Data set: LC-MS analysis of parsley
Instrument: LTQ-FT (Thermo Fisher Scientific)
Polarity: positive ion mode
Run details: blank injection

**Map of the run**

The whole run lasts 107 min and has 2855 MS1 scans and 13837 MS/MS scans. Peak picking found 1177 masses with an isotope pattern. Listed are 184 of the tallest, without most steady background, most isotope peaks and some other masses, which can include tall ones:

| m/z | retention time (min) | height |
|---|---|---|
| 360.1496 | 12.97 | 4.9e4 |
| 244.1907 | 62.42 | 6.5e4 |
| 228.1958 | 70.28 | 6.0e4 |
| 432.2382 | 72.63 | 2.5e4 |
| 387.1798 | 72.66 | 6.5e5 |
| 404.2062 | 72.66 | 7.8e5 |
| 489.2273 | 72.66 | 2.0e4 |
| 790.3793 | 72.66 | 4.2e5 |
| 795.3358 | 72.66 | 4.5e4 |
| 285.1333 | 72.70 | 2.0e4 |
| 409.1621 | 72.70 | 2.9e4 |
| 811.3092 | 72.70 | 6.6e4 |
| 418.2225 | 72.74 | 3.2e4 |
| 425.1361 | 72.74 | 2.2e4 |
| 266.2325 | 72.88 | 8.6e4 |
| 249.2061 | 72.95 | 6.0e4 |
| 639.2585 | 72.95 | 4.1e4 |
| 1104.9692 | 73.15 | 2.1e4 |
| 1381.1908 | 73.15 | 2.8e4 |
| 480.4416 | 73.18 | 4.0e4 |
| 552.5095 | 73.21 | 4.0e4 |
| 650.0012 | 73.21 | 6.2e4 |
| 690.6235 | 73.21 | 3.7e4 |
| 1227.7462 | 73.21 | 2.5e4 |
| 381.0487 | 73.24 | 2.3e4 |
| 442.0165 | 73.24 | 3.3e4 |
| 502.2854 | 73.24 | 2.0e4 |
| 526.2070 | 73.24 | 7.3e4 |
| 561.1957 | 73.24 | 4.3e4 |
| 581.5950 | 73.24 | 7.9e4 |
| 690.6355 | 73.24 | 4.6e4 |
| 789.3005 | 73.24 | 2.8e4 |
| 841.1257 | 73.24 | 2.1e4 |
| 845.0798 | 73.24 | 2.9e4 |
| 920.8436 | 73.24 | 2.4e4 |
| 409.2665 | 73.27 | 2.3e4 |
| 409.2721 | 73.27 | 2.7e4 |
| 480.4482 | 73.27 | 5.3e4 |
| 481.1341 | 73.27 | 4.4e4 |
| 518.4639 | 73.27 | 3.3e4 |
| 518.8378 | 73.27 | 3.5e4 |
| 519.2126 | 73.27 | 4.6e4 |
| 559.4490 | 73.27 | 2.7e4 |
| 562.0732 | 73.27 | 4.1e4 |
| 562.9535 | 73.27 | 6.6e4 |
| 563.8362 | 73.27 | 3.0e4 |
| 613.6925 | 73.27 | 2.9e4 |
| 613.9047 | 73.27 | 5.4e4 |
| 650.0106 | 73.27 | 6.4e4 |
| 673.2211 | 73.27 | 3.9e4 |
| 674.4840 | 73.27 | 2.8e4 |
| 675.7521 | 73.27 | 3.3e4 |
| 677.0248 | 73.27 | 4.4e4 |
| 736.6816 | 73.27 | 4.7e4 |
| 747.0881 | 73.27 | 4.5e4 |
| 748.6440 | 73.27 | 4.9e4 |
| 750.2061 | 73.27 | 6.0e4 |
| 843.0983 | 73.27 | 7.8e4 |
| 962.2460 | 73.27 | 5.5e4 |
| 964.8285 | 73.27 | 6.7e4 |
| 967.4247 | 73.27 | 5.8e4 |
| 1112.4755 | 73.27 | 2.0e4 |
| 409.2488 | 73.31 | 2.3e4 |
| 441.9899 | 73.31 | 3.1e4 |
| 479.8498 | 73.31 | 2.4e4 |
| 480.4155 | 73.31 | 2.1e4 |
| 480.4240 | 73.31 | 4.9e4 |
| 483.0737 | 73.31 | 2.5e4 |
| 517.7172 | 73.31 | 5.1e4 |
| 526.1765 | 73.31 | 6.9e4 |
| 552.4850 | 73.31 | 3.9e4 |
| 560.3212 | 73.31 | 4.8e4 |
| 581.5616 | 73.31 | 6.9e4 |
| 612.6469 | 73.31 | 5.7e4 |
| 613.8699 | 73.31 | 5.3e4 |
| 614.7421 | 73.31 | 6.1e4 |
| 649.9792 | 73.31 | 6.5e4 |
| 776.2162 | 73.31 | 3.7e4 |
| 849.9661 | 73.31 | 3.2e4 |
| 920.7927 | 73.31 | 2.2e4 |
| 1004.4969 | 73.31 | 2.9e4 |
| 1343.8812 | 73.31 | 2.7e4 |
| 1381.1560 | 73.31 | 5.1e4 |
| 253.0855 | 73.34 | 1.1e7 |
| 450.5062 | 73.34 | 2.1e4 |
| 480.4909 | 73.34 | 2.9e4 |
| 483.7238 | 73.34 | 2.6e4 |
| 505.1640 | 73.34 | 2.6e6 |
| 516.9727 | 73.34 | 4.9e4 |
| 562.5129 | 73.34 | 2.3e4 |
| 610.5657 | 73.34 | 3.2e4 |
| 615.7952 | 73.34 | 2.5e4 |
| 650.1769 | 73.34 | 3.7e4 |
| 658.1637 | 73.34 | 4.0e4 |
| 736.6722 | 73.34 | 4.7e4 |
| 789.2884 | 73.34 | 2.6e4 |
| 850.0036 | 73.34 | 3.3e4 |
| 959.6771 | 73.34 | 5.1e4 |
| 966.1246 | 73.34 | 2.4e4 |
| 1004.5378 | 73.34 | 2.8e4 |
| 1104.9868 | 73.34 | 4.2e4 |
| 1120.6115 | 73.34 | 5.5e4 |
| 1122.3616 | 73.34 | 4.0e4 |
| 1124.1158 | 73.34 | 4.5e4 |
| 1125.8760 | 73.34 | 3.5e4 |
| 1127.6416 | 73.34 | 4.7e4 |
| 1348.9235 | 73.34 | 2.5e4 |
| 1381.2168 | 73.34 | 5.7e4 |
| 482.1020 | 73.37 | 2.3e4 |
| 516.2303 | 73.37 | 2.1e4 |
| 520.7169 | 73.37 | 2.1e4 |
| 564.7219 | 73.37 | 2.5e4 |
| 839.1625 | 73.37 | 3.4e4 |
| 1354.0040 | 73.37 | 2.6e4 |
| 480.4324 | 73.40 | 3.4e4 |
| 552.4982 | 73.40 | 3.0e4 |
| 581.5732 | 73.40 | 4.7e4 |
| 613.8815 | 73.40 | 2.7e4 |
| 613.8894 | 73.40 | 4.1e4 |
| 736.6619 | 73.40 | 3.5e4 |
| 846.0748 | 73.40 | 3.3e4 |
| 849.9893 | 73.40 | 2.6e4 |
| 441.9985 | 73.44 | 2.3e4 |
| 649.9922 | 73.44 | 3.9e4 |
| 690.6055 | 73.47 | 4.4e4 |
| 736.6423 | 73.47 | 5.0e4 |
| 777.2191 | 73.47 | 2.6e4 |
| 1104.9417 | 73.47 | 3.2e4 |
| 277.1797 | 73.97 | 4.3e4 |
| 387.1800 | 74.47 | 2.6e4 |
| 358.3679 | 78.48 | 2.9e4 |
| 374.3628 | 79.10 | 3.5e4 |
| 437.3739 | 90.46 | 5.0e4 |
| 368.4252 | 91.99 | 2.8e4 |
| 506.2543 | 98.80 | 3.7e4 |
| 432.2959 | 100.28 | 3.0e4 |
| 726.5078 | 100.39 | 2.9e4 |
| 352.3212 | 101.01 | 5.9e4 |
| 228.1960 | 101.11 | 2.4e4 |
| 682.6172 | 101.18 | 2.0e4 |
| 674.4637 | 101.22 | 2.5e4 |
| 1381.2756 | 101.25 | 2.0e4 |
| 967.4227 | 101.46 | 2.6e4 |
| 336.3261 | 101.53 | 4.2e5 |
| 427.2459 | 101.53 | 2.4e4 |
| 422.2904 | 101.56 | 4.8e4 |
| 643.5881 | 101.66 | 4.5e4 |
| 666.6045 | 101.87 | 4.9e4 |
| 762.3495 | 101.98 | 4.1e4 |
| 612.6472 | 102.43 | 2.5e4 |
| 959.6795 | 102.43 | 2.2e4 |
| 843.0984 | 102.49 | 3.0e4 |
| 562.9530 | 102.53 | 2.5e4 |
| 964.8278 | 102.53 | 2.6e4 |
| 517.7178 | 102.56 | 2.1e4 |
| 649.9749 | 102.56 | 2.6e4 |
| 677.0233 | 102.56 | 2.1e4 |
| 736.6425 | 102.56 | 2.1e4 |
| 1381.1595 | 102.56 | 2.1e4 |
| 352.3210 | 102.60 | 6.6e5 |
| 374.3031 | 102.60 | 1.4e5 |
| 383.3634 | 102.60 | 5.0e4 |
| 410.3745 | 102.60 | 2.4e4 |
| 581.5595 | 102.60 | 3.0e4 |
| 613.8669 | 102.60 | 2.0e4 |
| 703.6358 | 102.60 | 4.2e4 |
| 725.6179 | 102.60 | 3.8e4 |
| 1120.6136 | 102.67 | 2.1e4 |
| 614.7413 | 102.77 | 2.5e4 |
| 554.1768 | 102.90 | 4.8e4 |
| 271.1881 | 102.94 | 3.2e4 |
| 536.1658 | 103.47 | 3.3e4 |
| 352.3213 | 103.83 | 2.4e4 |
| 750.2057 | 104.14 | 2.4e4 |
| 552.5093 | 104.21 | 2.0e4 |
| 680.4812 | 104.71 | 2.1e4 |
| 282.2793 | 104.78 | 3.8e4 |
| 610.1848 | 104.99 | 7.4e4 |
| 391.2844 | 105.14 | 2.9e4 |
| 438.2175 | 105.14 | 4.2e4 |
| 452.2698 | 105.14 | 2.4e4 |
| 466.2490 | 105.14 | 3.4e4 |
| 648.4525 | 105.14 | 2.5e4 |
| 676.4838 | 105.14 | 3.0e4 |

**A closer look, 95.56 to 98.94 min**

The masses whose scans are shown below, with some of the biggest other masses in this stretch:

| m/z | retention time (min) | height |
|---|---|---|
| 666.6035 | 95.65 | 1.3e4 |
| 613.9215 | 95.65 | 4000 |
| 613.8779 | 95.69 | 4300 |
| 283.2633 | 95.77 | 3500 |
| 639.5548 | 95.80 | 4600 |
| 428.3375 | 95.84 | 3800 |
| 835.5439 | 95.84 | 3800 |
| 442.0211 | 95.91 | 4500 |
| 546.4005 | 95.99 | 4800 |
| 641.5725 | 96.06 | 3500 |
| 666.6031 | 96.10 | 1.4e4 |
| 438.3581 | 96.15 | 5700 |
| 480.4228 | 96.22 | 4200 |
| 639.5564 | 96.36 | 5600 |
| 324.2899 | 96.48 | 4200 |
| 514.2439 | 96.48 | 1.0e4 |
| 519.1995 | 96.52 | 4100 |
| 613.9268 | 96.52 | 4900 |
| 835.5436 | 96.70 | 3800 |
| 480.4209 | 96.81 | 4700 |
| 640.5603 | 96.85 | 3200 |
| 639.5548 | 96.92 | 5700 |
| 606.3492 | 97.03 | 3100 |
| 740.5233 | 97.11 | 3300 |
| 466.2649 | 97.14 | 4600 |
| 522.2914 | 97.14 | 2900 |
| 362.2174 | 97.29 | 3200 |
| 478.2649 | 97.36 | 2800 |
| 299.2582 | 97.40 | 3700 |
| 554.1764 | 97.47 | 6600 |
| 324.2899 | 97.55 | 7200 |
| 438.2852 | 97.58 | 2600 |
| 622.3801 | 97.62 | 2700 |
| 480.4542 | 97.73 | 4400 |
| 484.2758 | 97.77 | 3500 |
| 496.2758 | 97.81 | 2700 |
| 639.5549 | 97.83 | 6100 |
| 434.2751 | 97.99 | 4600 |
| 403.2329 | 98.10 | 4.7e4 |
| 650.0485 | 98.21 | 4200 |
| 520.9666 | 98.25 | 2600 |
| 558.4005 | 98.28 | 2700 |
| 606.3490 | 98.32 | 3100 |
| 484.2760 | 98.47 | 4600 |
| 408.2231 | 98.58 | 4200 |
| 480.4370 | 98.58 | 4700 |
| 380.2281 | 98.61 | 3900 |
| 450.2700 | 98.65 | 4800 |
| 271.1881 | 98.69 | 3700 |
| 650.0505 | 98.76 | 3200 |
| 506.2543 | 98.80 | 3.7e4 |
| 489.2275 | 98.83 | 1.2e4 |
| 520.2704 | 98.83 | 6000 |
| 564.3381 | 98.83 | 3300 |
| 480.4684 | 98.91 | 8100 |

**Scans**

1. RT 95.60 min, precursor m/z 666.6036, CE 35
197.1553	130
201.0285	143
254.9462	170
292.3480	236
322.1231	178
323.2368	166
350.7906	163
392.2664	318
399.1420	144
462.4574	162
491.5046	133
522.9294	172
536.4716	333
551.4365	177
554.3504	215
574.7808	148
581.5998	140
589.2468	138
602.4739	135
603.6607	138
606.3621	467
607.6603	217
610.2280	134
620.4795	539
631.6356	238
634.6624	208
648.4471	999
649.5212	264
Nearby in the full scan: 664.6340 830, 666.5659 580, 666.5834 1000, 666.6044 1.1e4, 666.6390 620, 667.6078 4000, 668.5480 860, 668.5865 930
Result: Best ion formula, uncertain: C41H80NO5+. A better scan would help confirm this. Much of the strong signal is not assigned to this ion.

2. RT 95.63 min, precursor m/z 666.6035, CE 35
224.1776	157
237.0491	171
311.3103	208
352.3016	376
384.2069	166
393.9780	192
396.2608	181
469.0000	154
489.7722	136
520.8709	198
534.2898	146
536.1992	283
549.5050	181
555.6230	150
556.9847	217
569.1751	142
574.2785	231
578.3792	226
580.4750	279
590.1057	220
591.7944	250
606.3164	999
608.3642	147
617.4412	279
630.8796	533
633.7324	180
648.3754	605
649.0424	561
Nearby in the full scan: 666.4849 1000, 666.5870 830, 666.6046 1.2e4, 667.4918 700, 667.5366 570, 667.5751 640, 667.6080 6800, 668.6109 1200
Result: Best ion formula, uncertain: C41H80NO5+. A better scan would help confirm this. Much of the strong signal is not assigned to this ion.

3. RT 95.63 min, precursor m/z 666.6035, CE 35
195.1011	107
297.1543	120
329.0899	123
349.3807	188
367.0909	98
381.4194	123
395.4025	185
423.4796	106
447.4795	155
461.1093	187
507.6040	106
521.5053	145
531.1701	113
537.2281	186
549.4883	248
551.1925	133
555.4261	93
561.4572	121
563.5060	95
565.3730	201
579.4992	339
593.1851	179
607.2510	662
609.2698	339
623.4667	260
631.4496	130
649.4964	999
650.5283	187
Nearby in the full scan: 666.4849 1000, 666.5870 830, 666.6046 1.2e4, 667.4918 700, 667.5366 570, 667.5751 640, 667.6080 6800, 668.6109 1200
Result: Best ion formula, uncertain: C41H80NO5+. A better scan would help confirm this. Much of the strong signal is not assigned to this ion.

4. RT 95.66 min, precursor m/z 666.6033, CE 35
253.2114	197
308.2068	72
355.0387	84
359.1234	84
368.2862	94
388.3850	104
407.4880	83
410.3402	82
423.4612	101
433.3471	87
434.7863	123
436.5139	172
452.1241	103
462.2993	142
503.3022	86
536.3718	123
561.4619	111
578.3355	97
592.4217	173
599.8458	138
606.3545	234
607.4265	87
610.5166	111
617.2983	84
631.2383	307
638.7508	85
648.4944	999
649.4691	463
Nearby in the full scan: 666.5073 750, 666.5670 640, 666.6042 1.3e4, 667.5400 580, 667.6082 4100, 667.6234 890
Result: Best ion formula, uncertain: C41H80NO5+. A better scan would help confirm this. Much of the strong signal is not assigned to this ion.

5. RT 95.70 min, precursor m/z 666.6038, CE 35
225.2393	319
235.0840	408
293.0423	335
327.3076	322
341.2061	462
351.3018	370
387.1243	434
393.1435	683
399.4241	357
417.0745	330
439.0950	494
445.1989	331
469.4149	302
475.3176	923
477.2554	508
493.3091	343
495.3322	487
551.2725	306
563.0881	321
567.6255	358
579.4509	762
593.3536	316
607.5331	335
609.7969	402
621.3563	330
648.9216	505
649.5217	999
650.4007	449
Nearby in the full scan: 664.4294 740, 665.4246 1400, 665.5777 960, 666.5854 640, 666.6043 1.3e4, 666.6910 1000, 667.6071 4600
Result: Best ion formula, uncertain: C41H80NO5+. A better scan would help confirm this. Much of the strong signal is not assigned to this ion.

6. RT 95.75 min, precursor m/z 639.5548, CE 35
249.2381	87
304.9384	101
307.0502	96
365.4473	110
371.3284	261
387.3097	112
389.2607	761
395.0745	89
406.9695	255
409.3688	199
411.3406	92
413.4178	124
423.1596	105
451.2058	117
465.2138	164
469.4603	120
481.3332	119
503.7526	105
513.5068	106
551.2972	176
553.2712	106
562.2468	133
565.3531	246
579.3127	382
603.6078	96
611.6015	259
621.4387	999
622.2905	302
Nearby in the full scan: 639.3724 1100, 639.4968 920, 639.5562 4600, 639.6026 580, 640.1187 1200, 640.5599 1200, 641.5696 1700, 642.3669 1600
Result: Best ion formula, uncertain: C39H75O6+. A better scan would help confirm this. Much of the strong signal is not assigned to this ion.

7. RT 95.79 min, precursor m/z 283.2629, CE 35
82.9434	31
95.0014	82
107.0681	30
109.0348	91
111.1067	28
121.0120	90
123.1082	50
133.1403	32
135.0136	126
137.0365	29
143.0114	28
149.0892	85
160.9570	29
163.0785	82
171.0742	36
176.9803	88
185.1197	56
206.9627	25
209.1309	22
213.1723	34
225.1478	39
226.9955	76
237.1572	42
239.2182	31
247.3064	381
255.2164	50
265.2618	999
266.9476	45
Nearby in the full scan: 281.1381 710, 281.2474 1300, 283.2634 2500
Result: Best ion formula, uncertain: C18H35O2+. Much of the strong signal is not assigned to this ion.

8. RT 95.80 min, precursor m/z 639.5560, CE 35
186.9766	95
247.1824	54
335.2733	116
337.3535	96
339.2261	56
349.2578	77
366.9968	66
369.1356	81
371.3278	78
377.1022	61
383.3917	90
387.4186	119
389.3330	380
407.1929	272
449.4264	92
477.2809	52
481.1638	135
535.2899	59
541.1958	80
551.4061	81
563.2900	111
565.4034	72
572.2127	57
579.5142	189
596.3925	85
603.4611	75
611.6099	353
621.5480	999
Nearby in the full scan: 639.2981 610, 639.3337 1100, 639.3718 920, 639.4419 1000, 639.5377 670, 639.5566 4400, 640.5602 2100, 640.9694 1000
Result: Best ion formula, uncertain: C39H75O6+. Much of the strong signal is not assigned to this ion.

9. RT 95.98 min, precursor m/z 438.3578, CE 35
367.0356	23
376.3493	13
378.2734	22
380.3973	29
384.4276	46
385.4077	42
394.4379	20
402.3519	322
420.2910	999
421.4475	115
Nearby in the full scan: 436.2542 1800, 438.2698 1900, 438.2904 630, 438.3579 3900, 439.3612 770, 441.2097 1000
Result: Best ion formula, uncertain: C26H48NO4+. Much of the strong signal is not assigned to this ion.

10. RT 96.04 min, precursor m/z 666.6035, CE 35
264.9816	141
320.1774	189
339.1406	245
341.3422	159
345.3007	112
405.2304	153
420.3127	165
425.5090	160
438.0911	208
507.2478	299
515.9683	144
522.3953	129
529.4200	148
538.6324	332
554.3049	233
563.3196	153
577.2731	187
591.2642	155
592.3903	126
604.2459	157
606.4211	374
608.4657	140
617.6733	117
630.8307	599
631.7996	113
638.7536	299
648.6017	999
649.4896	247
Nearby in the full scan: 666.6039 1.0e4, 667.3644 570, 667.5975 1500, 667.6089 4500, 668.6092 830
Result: Best ion formula, uncertain: C41H80NO5+. A better scan would help confirm this. Much of the strong signal is not assigned to this ion.

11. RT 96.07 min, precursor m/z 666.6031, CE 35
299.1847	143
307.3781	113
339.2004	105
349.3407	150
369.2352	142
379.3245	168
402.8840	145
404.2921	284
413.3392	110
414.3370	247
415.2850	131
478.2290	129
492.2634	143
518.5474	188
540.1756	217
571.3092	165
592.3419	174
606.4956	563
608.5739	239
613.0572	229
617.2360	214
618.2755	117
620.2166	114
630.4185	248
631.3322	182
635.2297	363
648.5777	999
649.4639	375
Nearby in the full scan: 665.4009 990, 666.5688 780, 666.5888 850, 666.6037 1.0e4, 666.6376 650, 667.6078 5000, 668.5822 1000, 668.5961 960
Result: Best ion formula, uncertain: C41H80NO5+. A better scan would help confirm this. Much of the strong signal is not assigned to this ion.

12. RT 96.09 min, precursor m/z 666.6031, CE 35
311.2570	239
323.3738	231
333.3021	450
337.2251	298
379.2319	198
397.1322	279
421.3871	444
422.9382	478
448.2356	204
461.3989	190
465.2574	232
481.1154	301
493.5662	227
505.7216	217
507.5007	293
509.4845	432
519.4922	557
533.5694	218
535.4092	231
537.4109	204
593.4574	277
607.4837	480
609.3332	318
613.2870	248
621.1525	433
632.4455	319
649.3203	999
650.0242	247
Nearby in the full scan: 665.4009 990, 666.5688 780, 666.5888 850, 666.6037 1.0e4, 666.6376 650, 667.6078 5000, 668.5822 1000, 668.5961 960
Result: Best ion formula, uncertain: C41H80NO5+. A better scan would help confirm this. Much of the strong signal is not assigned to this ion.

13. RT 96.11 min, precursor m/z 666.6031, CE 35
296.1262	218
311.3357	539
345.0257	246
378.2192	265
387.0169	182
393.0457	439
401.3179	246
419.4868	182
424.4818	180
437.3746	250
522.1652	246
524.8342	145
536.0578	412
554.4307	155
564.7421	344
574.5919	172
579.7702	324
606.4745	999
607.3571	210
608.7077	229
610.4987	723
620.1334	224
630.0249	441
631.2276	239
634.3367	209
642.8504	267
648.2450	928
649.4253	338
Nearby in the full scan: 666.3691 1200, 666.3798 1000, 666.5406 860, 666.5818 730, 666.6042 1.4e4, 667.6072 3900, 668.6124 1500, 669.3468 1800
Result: Best ion formula, uncertain: C41H80NO5+. A better scan would help confirm this. Much of the strong signal is not assigned to this ion.

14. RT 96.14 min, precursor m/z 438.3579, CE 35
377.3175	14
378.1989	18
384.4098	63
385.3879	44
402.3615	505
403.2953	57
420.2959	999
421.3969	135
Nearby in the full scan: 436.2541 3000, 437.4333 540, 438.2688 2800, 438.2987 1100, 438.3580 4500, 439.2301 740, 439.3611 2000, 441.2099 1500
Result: Best ion formula, uncertain: C26H48NO4+. A better scan would help confirm this. Much of the strong signal is not assigned to this ion.

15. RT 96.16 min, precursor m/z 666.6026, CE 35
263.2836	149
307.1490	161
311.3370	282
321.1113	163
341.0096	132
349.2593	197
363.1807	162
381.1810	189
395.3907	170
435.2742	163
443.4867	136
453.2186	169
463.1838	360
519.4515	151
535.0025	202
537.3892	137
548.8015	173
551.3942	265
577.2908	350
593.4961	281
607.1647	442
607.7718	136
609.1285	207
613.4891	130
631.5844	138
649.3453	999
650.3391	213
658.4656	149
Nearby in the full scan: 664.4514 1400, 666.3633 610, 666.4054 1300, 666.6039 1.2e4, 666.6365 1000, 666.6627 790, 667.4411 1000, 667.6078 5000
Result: Best ion formula, uncertain: C41H80NO5+. A better scan would help confirm this. Much of the strong signal is not assigned to this ion.

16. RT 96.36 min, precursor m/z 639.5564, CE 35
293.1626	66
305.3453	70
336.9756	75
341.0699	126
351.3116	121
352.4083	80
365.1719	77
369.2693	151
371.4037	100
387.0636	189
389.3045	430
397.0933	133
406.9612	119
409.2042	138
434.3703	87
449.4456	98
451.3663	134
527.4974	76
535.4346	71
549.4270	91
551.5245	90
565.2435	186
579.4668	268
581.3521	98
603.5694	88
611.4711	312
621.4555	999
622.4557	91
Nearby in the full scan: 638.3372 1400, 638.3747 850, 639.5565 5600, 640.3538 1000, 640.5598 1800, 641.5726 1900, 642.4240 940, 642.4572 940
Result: Best ion formula, uncertain: C39H75O6+. A better scan would help confirm this. Much of the strong signal is not assigned to this ion.

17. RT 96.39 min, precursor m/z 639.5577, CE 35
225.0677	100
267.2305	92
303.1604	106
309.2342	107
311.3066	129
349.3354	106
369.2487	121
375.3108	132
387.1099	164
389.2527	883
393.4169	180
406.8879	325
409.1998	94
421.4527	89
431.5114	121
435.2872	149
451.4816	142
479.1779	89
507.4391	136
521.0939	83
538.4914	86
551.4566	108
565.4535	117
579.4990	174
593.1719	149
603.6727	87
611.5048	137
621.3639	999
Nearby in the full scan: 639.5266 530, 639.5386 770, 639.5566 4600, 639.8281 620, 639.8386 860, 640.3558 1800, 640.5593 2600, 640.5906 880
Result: Best ion formula, uncertain: C39H75O6+. A better scan would help confirm this. Much of the strong signal is not assigned to this ion. The spectrum may be mixed.

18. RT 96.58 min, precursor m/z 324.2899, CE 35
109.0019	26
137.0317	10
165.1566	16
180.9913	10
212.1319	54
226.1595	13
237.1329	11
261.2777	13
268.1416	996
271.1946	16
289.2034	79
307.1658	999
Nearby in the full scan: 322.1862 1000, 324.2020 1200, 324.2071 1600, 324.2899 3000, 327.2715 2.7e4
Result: Best ion formula, uncertain: C20H38NO2+. Much of the strong signal is not assigned to this ion.

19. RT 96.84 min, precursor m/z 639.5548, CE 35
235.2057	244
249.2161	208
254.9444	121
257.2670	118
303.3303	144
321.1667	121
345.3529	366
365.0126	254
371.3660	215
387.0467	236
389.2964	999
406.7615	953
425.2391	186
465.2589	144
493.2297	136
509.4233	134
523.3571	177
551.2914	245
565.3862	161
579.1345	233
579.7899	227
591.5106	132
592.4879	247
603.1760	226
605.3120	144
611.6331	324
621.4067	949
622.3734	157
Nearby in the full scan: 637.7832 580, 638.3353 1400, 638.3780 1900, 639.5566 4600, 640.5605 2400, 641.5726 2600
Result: Best ion formula, uncertain: C39H75O6+. A better scan would help confirm this. Much of the strong signal is not assigned to this ion.

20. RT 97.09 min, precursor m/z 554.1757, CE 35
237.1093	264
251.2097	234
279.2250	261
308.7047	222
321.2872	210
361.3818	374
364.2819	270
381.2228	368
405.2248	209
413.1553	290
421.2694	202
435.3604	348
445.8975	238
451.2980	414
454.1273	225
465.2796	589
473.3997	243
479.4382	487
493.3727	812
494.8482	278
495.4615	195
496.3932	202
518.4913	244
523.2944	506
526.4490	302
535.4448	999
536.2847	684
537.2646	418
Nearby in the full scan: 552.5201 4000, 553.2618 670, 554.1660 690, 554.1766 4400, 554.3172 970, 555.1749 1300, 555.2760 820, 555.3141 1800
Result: Neutral losses: C2H8NO4P to 413.1553.

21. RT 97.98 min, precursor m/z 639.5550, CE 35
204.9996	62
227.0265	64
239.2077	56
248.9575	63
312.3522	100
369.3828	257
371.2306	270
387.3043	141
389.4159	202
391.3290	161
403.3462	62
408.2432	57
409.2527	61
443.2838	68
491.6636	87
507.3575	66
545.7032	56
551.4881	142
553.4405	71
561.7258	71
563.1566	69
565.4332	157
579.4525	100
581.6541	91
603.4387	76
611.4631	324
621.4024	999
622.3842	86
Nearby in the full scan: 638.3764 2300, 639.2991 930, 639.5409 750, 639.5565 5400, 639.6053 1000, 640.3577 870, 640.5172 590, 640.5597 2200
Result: Best ion formula, uncertain: C39H75O6+. A better scan would help confirm this. Much of the strong signal is not assigned to this ion.

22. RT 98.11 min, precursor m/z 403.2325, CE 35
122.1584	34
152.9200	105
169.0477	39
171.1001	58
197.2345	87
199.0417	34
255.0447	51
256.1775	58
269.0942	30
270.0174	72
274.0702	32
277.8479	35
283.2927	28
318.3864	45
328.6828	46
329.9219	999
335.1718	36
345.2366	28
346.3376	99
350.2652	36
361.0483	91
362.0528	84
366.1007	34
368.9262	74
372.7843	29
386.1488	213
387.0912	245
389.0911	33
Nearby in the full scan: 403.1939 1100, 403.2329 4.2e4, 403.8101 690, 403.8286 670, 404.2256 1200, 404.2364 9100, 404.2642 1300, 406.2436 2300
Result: Best ion formula, uncertain: C20H35O8+. Much of the strong signal is not assigned to this ion.

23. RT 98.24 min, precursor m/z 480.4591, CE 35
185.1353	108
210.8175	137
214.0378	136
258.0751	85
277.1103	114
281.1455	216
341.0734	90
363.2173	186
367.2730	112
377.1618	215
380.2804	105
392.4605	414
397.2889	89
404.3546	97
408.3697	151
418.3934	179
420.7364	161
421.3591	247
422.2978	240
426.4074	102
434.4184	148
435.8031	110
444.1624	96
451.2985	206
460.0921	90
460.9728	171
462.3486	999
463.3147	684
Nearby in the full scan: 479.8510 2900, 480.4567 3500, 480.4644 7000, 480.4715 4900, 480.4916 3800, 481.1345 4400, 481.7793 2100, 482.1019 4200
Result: Unassigned. The spectrum may be mixed.

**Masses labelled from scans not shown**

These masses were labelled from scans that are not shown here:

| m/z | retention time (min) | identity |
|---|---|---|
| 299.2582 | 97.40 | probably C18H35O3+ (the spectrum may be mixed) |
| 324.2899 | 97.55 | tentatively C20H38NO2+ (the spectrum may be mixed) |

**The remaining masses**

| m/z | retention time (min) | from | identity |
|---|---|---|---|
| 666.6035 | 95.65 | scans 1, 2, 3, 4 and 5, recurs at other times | tentatively C41H80NO5+ (the spectrum may be mixed) (perhaps background, or a peak's tail) |
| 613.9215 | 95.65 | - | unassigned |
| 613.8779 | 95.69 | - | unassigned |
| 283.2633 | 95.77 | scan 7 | tentatively C18H35O2+ (the spectrum may be mixed) |
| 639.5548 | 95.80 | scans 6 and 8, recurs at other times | tentatively C39H75O6+ (the spectrum may be mixed) (perhaps background, or a peak's tail) |
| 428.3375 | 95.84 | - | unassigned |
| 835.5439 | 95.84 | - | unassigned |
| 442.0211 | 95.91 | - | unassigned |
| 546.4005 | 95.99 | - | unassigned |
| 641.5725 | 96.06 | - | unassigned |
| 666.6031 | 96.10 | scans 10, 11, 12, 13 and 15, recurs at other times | tentatively C41H80NO5+ (the spectrum may be mixed) (perhaps background, or a peak's tail) |
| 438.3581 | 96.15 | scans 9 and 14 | tentatively C26H48NO4+ (the spectrum may be mixed) |
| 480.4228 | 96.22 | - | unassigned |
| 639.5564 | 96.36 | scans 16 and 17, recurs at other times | tentatively C39H75O6+ (the spectrum may be mixed) (perhaps background, or a peak's tail) |
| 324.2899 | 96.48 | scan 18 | tentatively C20H38NO2+ (the spectrum may be mixed) |
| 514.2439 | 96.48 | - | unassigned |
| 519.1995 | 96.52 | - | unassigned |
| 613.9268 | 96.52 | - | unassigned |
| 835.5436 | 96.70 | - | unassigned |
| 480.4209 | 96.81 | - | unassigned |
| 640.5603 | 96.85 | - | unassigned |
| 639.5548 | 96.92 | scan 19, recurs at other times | tentatively C39H75O6+ (the spectrum may be mixed) (perhaps background, or a peak's tail) |
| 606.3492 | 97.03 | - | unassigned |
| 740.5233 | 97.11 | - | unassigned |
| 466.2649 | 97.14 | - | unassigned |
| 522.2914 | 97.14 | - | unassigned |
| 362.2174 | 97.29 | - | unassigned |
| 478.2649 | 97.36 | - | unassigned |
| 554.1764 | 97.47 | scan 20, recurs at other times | unassigned (perhaps background, or a peak's tail) |
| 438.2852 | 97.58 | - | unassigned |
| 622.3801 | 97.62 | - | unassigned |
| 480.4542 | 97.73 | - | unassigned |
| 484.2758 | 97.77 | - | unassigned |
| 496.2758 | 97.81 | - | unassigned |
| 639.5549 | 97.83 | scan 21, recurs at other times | tentatively C39H75O6+ (the spectrum may be mixed) (perhaps background, or a peak's tail) |
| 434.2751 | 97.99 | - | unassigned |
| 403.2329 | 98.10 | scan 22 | tentatively C20H35O8+ (the spectrum may be mixed) |
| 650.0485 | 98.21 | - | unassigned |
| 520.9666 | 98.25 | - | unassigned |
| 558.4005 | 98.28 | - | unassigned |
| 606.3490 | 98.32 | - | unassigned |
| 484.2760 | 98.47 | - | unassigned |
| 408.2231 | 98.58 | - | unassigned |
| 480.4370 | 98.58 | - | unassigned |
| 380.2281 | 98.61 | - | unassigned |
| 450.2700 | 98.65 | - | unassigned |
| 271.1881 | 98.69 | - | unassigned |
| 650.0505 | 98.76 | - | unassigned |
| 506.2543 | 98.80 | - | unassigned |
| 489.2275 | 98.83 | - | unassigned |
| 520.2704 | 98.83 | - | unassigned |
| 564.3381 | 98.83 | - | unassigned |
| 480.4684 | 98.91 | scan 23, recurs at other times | unassigned (perhaps background, or a peak's tail) |